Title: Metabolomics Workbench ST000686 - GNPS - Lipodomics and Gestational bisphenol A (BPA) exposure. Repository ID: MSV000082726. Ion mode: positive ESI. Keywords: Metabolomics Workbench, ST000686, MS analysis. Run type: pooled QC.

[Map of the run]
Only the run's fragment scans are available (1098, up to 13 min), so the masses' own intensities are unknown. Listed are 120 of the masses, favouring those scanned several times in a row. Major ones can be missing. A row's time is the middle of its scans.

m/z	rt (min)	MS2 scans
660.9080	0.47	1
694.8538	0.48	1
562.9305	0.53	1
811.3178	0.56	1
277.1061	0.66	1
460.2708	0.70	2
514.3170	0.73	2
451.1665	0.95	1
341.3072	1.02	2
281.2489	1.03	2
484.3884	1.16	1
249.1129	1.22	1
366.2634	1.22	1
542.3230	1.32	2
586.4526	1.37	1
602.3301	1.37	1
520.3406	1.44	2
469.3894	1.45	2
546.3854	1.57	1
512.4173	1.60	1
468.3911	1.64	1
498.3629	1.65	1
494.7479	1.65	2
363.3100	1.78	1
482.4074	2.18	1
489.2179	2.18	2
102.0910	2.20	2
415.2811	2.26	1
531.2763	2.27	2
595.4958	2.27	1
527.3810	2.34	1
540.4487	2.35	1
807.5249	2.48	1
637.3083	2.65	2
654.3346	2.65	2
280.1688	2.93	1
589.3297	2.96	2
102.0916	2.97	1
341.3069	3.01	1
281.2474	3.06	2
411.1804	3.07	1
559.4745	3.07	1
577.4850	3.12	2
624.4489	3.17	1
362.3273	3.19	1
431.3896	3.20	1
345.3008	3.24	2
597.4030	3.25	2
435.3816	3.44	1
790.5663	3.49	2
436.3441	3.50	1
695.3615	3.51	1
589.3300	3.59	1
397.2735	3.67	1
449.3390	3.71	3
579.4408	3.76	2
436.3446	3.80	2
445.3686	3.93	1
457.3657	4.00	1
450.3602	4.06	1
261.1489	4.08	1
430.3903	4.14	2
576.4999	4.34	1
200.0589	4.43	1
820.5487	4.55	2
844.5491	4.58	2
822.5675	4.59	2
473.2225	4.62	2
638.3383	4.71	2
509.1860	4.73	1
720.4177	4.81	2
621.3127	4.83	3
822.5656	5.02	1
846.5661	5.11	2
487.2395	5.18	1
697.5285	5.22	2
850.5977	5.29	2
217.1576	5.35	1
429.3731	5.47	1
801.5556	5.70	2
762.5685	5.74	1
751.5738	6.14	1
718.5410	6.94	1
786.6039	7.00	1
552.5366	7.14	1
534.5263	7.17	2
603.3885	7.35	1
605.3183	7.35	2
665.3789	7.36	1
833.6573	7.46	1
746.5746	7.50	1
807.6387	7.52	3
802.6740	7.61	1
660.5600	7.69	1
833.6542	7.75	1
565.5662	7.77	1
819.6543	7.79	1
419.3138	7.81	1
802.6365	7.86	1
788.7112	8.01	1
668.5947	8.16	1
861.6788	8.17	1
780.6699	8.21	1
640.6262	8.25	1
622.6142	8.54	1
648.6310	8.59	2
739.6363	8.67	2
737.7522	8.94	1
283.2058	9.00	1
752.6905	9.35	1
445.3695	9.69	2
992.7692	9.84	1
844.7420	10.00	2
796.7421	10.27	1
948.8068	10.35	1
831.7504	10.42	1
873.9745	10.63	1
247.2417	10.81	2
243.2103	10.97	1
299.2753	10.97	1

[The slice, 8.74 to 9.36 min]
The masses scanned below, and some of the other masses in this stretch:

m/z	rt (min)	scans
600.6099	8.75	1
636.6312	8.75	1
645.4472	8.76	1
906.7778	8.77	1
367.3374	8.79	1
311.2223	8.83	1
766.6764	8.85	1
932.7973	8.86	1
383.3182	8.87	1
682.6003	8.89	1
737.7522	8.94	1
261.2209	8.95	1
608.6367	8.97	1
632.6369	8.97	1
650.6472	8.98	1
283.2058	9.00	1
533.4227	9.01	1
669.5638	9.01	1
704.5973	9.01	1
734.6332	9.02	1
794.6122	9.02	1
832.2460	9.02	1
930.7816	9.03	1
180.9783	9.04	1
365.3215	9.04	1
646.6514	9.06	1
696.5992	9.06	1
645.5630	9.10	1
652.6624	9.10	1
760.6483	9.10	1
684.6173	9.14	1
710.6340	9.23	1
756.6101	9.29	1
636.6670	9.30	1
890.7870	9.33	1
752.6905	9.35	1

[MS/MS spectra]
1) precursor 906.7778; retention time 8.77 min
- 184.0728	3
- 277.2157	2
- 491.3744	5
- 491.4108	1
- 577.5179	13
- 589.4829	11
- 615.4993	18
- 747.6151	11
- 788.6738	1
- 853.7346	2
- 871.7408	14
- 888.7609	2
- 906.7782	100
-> Mass differences fit H2O to 888.7609, H2O + NH3 to 871.7408. Assigned product ions: 871.7408 C55H99O7+, 589.4829 C37H65O5+, 577.5179 C37H69O4+. The ion is C55H104NO8+. Estimated probability 0.99.

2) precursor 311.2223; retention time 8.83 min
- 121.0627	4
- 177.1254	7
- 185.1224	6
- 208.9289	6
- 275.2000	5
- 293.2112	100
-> Mass differences fit H2O to 293.2112. Assigned product ions: 293.2112 C18H29O3+, 275.2000 C18H27O2+. Tentatively the lipid FA 18:3;O2 (C18H30O4, [M+H]+). Estimated probability 0.60.

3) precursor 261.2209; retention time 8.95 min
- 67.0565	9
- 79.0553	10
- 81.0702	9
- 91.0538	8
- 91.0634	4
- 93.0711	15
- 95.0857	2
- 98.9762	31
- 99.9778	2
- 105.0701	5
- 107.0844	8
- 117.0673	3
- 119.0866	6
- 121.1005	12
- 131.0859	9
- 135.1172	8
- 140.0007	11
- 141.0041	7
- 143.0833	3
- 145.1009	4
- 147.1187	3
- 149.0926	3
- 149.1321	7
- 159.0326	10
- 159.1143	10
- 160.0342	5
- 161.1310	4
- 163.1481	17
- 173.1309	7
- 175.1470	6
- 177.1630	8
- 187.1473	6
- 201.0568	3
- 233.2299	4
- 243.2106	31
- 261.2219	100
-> Mass differences fit H2O to 243.2106. Fragment formulas: 243.2106 C18H27+, 163.1481 C12H19+. The ion is C18H29O+. Estimated probability 1.00.

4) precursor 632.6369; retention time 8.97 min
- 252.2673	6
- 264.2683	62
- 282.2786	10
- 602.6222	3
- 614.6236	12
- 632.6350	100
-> The ion is C42H82NO2+. Estimated probability 1.00.

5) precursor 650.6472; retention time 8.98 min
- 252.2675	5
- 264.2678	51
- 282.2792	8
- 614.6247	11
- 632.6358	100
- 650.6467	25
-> Level 3: Cer 18:1;O2/24:0 | C42H83NO3 | [M+H]+. Double-bond positions are not determined.

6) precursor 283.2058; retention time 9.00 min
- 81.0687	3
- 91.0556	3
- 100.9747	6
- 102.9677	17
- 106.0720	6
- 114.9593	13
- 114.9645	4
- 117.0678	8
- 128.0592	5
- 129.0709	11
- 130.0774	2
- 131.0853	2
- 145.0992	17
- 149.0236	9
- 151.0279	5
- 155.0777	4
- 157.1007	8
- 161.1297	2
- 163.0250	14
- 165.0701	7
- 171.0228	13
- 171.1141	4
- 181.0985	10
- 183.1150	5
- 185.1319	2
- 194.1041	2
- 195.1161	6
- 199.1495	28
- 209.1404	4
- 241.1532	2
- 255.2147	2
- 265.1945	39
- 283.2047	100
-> The ion is C18H28NaO+. This ion alone may not settle the call. Estimated probability 0.96.

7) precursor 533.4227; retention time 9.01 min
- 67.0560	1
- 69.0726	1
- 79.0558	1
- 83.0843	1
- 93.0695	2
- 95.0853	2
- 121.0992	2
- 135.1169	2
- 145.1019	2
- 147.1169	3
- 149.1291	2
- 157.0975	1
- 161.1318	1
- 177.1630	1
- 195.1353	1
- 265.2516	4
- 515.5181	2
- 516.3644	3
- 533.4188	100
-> By mass alone: 147.1169 C11H15+, 145.1019 C11H13+, 135.1169 C10H15+, 95.0853 C7H11+, 83.0843 C6H11+. No confident formula. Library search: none.

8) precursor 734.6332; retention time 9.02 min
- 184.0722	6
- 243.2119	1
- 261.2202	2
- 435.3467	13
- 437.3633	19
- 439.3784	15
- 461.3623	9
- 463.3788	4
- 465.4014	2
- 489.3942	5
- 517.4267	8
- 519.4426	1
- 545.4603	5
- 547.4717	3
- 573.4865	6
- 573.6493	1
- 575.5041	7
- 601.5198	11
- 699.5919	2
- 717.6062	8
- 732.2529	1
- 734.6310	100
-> Level 3: TG 42:3 | C45H80O6 | [M+NH4]+. Only the total of carbons and double bonds is known.

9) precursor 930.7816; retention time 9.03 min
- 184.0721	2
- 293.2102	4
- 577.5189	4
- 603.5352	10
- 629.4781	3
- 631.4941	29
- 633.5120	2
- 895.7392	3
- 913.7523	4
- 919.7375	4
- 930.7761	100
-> Best ion formula, uncertain: C57H104NO8+.

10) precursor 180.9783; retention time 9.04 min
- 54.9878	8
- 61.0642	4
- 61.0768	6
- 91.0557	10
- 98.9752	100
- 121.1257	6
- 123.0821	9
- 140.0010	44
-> Likely inorganic or metal-containing ion. Estimated probability 0.80.

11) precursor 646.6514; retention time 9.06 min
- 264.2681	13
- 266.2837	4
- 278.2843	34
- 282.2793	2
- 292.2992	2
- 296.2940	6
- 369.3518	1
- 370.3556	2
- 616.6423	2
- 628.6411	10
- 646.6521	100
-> Level 3: Cer 43:1;O2 | C43H85NO3 | [M+H-H2O]+. Sum composition; the individual chains are not resolved.

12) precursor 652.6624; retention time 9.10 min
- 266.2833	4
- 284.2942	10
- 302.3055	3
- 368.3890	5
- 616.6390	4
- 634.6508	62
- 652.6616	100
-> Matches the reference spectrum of Cer 42:0;O2: C42H85NO3, ion [M+H]+.

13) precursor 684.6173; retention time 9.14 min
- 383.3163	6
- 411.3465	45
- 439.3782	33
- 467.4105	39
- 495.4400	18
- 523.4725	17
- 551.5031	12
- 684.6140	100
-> Fragments: 495.4400 C31H59O4+, 467.4105 C29H55O4+, 439.3782 C27H51O4+, 411.3465 C25H47O4+. Lipid: TG 38:0 (C41H78O6, [M+NH4]+). Sum composition; the individual chains are not resolved.

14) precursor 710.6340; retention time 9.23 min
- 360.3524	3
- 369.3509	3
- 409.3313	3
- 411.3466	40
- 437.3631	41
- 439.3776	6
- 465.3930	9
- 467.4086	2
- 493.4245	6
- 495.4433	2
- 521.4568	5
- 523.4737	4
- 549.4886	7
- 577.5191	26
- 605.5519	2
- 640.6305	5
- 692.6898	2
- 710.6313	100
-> Assigned ions: 437.3631 C27H49O4+, 411.3466 C25H47O4+. triacylglycerol; TG 40:1; C43H80O6; [M+NH4]+. Only the total of carbons and double bonds is known.

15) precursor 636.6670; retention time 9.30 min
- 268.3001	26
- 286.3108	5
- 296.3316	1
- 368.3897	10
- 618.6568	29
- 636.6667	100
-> Mass differences fit H2O to 618.6568. [M+H]+ of C42H85NO2; a weak lead is N-[(2S,3R)-3-hydroxyoctadecan-2-yl]tetracosanamide, CCCCCCCCCCCCCCCCCCCCCCCC(=O)NC(C)C(O)CCCCCCCCCCCCCCC or something close to it. Estimated probability 0.53.

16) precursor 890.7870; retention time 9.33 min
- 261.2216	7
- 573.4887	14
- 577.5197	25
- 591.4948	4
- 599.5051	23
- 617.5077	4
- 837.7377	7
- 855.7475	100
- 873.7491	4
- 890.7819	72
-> Ion C55H104NO7+, likely [M+NH4]+ of C55H100O7; structure open. Estimated probability 0.99. Class: Glycerolipids.

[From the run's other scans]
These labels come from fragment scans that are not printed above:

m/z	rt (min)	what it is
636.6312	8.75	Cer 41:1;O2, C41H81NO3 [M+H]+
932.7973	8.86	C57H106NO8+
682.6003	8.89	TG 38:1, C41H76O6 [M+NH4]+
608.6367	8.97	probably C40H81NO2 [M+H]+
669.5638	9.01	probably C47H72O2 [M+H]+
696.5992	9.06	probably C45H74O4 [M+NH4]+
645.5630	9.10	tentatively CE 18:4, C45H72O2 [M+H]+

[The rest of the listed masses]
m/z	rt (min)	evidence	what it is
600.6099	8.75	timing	probably [M+H-2H2O]+ of the molecule that gives 636.6312 (Cer 41:1;O2)
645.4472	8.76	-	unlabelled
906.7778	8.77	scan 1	C55H104NO8+
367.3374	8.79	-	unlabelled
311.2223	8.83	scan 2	tentatively FA 18:3;O2, C18H30O4 [M+H]+
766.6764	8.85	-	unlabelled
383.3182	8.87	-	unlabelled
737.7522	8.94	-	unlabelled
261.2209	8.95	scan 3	C18H29O+
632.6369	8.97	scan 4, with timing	probably [M+H-H2O]+ of the molecule that gives 650.6472 (Cer 18:1;O2/24:0)
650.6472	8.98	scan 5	Cer 18:1;O2/24:0, C42H83NO3 [M+H]+
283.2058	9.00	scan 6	probably C18H28NaO+
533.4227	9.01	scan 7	unlabelled
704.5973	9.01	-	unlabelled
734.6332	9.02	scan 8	TG 42:3, C45H80O6 [M+NH4]+
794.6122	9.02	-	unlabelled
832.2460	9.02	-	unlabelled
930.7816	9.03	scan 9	tentatively C57H104NO8+
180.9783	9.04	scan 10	probably an inorganic or metal-containing ion
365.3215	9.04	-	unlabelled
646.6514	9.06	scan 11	Cer 43:1;O2, C43H85NO3 [M+H-H2O]+
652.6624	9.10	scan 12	putatively Cer 42:0;O2, C42H85NO3 [M+H]+
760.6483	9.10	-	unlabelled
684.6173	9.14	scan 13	TG 38:0, C41H78O6 [M+NH4]+
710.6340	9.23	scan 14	TG 40:1, C43H80O6 [M+NH4]+
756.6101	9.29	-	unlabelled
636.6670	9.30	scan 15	tentatively N-[(2S,3R)-3-hydroxyoctadecan-2-yl]tetracosanamide or an isomer, C42H85NO2 [M+H]+
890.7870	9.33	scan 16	probably C55H100O7 [M+NH4]+
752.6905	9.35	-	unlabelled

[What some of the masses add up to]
- At 8.75 min, 2 masses probably come from one molecule, Cer 41:1;O2 (C41H81NO3): 636.6312 [M+H]+ and 600.6099 [M+H-2H2O]+.
- At 8.98 min, 2 masses probably come from one molecule, Cer 18:1;O2/24:0 (C42H83NO3): 650.6472 [M+H]+ and 632.6369 [M+H-H2O]+.